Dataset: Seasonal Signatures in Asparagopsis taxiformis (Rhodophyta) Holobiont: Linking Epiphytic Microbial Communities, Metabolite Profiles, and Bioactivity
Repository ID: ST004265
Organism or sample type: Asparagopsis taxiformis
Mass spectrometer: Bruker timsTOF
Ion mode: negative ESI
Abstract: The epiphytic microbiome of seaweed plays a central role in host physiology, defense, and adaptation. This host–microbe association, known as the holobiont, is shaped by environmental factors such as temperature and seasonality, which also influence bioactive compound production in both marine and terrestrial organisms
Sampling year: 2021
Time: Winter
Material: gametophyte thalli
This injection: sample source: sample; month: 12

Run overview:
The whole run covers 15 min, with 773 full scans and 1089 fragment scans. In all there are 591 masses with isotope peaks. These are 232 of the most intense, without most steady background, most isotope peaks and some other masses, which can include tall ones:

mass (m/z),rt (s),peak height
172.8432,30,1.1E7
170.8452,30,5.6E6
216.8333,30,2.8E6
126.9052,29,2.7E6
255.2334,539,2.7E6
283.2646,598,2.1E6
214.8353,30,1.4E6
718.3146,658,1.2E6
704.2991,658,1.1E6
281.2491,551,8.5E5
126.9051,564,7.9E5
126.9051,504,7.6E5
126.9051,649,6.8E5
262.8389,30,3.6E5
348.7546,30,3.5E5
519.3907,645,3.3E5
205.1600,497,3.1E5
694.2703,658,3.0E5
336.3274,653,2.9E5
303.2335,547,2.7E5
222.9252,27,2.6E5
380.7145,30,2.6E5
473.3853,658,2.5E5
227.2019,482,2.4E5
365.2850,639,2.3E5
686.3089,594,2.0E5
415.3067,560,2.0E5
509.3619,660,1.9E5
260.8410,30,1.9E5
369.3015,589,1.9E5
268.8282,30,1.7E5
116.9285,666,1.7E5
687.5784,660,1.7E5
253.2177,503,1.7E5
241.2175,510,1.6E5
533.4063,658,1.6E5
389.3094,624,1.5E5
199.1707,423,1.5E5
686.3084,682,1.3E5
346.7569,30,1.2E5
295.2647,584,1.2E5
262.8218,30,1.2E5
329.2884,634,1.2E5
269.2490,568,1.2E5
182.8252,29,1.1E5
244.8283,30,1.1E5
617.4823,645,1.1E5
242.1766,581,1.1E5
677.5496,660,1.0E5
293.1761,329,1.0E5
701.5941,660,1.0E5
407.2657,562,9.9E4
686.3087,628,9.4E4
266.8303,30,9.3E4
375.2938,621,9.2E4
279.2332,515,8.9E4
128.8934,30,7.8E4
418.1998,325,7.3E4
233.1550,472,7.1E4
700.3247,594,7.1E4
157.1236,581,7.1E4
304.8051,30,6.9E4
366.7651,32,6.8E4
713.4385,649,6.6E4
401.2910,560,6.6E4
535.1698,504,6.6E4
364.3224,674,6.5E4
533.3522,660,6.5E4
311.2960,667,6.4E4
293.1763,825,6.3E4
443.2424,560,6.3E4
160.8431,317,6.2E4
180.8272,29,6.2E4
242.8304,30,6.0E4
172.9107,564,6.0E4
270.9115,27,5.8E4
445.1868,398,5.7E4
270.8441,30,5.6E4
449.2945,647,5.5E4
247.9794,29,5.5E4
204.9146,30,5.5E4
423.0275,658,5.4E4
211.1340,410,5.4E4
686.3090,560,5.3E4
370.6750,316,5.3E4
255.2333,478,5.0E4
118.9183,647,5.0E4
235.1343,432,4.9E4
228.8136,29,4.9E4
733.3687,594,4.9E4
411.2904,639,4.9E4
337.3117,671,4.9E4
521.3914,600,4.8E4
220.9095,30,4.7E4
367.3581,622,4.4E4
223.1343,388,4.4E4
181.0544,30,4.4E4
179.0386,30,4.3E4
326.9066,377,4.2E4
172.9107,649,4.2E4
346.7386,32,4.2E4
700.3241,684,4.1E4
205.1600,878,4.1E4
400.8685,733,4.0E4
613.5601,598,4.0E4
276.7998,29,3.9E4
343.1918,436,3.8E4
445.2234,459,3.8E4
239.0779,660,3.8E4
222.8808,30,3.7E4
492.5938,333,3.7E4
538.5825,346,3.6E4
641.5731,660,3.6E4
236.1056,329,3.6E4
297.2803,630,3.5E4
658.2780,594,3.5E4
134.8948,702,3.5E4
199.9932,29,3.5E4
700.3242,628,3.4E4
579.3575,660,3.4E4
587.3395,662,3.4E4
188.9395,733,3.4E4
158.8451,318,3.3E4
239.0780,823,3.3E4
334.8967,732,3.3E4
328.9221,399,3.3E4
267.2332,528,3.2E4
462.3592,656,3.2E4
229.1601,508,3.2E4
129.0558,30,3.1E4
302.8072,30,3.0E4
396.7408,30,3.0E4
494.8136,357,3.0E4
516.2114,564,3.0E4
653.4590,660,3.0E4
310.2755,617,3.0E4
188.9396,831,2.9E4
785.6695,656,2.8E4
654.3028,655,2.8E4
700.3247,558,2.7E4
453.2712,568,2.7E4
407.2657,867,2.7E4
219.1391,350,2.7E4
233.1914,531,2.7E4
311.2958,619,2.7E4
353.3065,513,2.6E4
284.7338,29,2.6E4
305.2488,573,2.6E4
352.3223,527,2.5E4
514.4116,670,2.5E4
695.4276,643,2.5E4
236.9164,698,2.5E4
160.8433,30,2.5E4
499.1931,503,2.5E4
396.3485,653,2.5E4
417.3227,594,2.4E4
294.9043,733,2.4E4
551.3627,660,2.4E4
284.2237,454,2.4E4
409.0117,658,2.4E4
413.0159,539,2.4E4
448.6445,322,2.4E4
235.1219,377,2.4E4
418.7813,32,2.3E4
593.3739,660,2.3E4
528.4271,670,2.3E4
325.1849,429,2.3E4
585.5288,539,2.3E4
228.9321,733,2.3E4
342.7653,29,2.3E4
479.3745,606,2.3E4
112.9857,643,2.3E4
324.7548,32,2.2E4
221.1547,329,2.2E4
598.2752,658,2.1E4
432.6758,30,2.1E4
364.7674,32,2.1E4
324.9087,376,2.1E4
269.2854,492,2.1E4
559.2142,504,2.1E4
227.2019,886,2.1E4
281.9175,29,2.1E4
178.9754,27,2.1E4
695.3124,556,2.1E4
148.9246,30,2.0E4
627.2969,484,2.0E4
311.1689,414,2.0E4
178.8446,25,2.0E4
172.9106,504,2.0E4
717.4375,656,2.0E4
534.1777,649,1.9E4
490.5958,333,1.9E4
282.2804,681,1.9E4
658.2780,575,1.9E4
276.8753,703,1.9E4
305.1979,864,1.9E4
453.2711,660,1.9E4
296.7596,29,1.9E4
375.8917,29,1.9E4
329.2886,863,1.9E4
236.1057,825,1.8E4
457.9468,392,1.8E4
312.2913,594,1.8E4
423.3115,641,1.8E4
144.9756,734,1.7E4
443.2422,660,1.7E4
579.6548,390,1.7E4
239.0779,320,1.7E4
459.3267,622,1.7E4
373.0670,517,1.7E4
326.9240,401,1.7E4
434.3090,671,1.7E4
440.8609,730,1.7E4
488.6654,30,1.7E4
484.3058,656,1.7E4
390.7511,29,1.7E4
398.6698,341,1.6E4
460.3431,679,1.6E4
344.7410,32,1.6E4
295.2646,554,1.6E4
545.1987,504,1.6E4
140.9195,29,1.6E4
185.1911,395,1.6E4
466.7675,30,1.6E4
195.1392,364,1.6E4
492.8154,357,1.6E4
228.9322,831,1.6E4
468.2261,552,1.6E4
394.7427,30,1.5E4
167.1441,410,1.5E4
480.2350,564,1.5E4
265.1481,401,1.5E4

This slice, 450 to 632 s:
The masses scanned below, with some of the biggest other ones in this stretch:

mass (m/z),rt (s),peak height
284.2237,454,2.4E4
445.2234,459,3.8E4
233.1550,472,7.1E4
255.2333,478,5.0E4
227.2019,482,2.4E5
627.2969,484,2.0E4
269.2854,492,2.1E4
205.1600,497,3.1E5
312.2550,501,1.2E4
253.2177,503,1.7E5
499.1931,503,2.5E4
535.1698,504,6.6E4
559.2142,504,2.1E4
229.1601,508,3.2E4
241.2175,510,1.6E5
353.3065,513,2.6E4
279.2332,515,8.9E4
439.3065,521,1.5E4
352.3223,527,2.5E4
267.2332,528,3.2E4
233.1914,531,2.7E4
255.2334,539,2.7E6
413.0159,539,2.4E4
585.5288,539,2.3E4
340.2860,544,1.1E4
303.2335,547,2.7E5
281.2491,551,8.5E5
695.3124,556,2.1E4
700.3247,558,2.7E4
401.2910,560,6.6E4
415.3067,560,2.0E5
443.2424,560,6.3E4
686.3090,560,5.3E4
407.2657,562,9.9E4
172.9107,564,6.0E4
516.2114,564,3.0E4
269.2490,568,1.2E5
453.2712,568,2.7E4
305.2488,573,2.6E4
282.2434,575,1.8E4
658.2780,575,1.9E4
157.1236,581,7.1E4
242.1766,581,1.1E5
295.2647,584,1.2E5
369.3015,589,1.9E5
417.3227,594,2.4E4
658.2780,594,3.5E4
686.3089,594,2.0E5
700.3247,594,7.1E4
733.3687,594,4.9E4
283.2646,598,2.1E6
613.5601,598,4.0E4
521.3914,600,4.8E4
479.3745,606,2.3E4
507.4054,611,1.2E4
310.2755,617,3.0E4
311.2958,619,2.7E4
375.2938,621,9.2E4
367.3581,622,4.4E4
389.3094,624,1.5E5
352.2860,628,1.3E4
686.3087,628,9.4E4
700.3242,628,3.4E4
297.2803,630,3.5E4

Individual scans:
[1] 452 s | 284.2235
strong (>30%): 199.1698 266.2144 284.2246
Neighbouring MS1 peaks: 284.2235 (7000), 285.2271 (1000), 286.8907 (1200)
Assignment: Ion formula probably C16H30NO3-. This scan alone may not settle the call.

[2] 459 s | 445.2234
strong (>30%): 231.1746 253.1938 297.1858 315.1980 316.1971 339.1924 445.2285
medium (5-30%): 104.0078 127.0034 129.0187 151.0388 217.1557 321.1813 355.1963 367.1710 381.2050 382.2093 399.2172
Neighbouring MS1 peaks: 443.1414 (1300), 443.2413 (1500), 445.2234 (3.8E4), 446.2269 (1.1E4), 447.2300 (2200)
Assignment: Mass differences fit CH2O2 to 399.2172. Peaks explained: 315.1980 C20H27O3-, 297.1858 C20H25O2-. The ion is C25H33O7-.

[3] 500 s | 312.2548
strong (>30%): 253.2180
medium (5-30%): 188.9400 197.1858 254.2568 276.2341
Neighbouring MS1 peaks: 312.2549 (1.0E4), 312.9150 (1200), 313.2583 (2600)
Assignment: Assigned ions: 276.2341 C18H30NO-, 253.2180 C16H29O2-. The ion is C18H34NO3-. (p = 0.92).
Structure candidates for C18H35NO3 [M-H]-, most likely first: N-palmitoylglycine, CCCCCCCCCCCCCCCC(=O)NCC(=O)O: 0.36; 2-acetamidohexadecanoic acid, CCCCCCCCCCCCCCC(NC(C)=O)C(=O)O: 0.03; not listed: 0.61

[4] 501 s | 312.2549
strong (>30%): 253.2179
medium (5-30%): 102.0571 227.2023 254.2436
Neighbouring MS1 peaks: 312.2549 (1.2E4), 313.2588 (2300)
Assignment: Assigned ions: 253.2179 C16H29O2-, 227.2023 C14H27O2-. C18H34NO3-; most likely C18H35NO3 as [M-H]-. No structure assigned. (p = 0.76).
Structure candidates for C18H35NO3 [M-H]-, most likely first: N-palmitoylglycine, CCCCCCCCCCCCCCCC(=O)NCC(=O)O: 0.34; GABA-C14:0, CCCCCCCCCCCCCC(=O)NCCCC(=O)O: 0.03; 2-acetamidohexadecanoic acid, CCCCCCCCCCCCCCC(NC(C)=O)C(=O)O: 0.03; not listed: 0.60

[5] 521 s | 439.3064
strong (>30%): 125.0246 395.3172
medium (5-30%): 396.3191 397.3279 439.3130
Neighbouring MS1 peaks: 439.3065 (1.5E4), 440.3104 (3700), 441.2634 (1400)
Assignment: The ion is C25H43O6-. (p = 0.93).
Structure candidates for C25H44O6 [M-H]-, most likely first: CCCCCCCCCCCC(CC1OC(=O)C1CCCCCC)OC(=O)CC(=O)O: 0.10; CCCCCCCCCCCC(CC1OC(=O)C1CCCCCC)C(C(=O)O)C(=O)O: 0.05; not listed: 0.85

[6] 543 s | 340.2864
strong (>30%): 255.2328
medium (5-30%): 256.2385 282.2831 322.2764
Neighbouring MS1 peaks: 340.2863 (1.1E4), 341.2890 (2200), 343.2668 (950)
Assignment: Mass differences fit H2O to 322.2764. Assigned ions: 322.2764 C20H36NO2-, 255.2328 C16H31O2-. C20H38NO3-; most likely C20H39NO3 as [M-H]-. No structure assigned. (p = 0.85).
Structure candidates for C20H39NO3 [M-H]-, most likely first: N-octadecanoyl-glycine, CCCCCCCCCCCCCCCCCC(=O)NCC(=O)O: 0.37; not listed: 0.63

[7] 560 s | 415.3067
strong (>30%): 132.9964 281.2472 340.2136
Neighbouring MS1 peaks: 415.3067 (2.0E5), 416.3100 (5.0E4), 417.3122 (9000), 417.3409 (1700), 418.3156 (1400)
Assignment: Ion formula probably C23H43O6-. This scan alone may not settle the call.

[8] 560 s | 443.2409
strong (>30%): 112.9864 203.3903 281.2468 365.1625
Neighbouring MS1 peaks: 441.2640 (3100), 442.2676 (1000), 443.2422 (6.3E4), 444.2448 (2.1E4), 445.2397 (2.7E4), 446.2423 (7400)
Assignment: Ion formula probably C20H40ClO8-. Another ion of the same compound would help confirm this. Some main peaks are unassigned, so the spectrum may be mixed.

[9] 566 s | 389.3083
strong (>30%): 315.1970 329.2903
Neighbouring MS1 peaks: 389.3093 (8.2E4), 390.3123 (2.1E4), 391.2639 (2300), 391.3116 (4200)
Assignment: The ion is C25H41O3-. This scan alone may not settle the call. Some main peaks are unassigned, so the spectrum may be mixed.

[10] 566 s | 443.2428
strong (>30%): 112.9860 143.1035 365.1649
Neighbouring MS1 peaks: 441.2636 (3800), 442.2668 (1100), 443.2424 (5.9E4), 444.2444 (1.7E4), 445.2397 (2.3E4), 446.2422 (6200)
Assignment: Ion formula probably C26H35O6-. This scan alone may not settle the call. Some main peaks are unassigned, so the spectrum may be mixed.

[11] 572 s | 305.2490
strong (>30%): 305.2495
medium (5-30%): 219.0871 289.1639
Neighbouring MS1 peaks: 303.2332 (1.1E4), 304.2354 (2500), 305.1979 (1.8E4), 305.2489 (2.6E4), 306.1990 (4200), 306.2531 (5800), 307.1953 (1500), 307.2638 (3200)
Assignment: Ion formula probably C20H33O2-. This scan alone may not settle the call.

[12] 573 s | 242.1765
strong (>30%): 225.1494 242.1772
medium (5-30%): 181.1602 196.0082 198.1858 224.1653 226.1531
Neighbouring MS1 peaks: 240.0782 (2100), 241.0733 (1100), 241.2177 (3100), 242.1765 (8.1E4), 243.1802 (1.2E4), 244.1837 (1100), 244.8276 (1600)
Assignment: C13H24NO3-; most likely C13H25NO3 as [M-H]-. No structure assigned. (p = 0.99). Class: Fatty Acyls.
Structure candidates for C13H25NO3 [M-H]-, most likely first: 13-amino-13-oxotridecanoic acid, NC(=O)CCCCCCCCCCCC(=O)O (in silico): 0.18; not listed: 0.82

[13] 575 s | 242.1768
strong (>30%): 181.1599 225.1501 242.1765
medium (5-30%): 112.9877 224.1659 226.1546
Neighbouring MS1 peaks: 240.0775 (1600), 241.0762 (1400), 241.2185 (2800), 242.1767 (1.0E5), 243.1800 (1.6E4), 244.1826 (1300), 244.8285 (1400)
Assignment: Peaks explained: 225.1501 C13H21O3-, 181.1599 C12H21O-. C13H24NO3-; most likely C13H25NO3 as [M-H]-. No structure assigned. (p = 0.99).
Structure candidates for C13H25NO3 [M-H]-, most likely first: 13-amino-13-oxotridecanoic acid, NC(=O)CCCCCCCCCCCC(=O)O (in silico): 0.17; not listed: 0.83

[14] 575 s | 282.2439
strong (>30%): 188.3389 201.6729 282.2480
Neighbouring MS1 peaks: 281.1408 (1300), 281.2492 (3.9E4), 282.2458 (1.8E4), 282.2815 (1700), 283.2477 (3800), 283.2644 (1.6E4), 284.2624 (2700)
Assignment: Ion formula probably C17H32NO2-. This scan alone may not settle the call.

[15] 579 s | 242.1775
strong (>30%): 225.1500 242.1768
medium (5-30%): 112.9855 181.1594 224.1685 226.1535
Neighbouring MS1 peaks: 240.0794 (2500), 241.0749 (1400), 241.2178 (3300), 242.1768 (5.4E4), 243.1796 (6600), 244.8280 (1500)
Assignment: C13H24NO3-; most likely C13H25NO3 as [M-H]-. No structure assigned. (p = 0.98). Class: Fatty Acyls.
Structure candidates for C13H25NO3 [M-H]-, most likely first: 13-amino-13-oxotridecanoic acid, NC(=O)CCCCCCCCCCCC(=O)O (in silico): 0.17; not listed: 0.83

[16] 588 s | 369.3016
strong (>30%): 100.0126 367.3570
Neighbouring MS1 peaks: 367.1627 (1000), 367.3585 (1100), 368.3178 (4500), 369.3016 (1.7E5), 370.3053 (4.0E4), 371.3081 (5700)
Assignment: The ion is C22H41O4-. This scan alone may not settle the call. Some main peaks are unassigned, so the spectrum may be mixed.

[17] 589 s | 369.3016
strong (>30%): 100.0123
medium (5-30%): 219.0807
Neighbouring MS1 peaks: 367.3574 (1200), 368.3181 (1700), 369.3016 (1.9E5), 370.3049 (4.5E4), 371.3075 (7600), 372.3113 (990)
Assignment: The ion is C22H41O4-. This scan alone may not settle the call. Some main peaks are unassigned, so the spectrum may be mixed.

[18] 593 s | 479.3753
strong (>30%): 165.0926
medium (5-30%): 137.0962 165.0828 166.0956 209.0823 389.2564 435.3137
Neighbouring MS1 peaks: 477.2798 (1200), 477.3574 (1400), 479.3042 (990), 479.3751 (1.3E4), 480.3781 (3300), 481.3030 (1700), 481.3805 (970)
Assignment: C29H51O5-; most likely C29H52O5 as [M-H]-. No structure assigned. (p = 0.94)

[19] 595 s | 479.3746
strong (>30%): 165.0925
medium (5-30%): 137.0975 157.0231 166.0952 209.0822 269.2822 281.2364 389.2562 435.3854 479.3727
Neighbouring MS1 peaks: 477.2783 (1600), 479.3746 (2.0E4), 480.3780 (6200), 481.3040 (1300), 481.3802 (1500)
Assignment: Assigned product ions: 209.0822 C11H13O4-, 165.0925 C10H13O2-, 137.0975 C9H13O-. C29H51O5-; most likely C29H52O5 as [M-H]-. No structure assigned. (p = 0.94)

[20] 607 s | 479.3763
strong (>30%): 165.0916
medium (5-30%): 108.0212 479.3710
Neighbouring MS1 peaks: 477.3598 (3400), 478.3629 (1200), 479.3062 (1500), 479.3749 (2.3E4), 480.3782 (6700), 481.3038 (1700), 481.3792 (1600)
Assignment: C29H51O5-; most likely C29H52O5 as [M-H]-. No structure assigned. This scan alone may not settle the call. (p = 0.89)

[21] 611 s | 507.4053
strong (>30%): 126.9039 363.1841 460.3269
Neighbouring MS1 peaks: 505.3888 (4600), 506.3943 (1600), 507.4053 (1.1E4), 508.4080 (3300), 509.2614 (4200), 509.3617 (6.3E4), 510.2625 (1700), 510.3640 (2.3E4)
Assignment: Ion formula probably C31H55O5-. Some main peaks are unassigned, so the spectrum may be mixed.

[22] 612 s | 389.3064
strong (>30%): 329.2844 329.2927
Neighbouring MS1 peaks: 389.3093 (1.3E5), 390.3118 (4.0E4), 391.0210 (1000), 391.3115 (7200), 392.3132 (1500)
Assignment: Mass differences fit C2H4O2 to 329.2844. The ion is C25H41O3-. This scan alone may not settle the call. (p = 0.96).
Structure candidates for C23H38O [M+CH3COO]-, most likely first: 3-heptadec-7-enylphenol, CCCCCCCCCC=CCCCCCCc1cccc(O)c1: 0.16; not listed: 0.84

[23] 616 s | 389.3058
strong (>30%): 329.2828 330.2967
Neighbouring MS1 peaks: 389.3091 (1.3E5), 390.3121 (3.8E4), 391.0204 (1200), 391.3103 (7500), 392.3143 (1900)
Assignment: Ion formula probably C25H41O3-. This scan alone may not settle the call.

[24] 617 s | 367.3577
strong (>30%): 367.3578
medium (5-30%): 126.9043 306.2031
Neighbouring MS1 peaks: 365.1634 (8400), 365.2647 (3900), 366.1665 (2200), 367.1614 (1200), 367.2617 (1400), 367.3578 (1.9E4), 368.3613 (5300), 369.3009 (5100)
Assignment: Ion formula probably C24H47O2-.

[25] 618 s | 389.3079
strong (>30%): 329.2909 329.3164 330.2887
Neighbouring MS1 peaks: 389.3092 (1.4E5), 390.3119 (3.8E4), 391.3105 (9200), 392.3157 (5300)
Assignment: The ion is C25H41O3-. This scan alone may not settle the call. Some main peaks are unassigned, so the spectrum may be mixed.

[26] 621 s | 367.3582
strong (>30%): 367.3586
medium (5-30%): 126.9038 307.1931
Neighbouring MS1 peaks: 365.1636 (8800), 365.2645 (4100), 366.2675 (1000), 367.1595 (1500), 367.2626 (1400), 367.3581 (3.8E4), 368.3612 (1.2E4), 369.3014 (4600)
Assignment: Ion formula probably C24H47O2-. This scan alone may not settle the call.

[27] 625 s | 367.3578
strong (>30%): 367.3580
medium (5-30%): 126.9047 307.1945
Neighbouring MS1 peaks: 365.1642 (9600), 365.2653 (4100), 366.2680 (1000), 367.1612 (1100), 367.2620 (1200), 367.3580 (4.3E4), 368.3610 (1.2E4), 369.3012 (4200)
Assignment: Ion formula probably C24H47O2-. This scan alone may not settle the call.

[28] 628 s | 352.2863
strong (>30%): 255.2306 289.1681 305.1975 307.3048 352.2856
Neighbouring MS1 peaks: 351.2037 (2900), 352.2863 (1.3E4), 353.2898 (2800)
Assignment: The ion is C21H38NO3-. Some main peaks are unassigned, so the spectrum may be mixed.

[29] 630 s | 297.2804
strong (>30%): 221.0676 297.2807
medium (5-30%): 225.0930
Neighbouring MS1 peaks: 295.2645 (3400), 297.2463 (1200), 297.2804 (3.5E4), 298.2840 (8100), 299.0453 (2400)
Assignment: The ion is C19H37O2-. This scan alone may not settle the call.

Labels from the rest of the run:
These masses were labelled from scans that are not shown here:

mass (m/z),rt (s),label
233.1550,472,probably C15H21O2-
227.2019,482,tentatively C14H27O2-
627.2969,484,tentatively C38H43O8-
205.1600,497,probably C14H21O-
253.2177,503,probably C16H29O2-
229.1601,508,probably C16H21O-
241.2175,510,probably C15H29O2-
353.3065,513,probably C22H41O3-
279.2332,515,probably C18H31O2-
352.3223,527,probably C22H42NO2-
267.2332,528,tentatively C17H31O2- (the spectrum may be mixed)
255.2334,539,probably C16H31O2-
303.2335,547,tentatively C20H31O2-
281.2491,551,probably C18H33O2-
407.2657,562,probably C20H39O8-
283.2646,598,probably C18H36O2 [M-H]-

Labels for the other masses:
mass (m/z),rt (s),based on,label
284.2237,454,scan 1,tentatively C16H30NO3-
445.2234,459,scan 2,probably C25H33O7-
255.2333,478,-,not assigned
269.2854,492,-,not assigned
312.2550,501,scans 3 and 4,probably C18H35NO3 [M-H]-
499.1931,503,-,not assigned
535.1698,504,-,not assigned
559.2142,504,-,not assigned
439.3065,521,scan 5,C25H43O6-
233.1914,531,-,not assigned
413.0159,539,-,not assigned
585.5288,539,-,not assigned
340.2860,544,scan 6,probably C20H39NO3 [M-H]-
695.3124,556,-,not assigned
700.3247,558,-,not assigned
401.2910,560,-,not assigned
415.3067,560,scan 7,tentatively C23H43O6-
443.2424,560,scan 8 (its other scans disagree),tentatively C20H40ClO8- (the spectrum may be mixed)
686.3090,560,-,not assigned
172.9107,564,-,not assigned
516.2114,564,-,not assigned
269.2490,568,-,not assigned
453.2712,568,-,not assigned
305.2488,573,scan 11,tentatively C20H33O2-
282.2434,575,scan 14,tentatively C17H32NO2-
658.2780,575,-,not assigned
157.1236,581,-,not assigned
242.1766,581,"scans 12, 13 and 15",probably C13H25NO3 [M-H]-
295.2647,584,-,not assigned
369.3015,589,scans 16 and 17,probably C22H41O4- (the spectrum may be mixed)
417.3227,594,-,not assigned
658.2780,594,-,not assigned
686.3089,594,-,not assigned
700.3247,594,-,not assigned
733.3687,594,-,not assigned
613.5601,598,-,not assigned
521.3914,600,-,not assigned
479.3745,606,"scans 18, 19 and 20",probably C29H52O5 [M-H]-
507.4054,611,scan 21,tentatively C31H55O5- (the spectrum may be mixed)
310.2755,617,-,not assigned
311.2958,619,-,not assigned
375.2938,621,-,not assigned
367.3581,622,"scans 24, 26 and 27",tentatively C24H47O2-
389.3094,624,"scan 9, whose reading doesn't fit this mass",not assigned
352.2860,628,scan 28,probably C21H38NO3- (the spectrum may be mixed)
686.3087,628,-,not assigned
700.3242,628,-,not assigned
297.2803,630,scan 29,probably C19H37O2-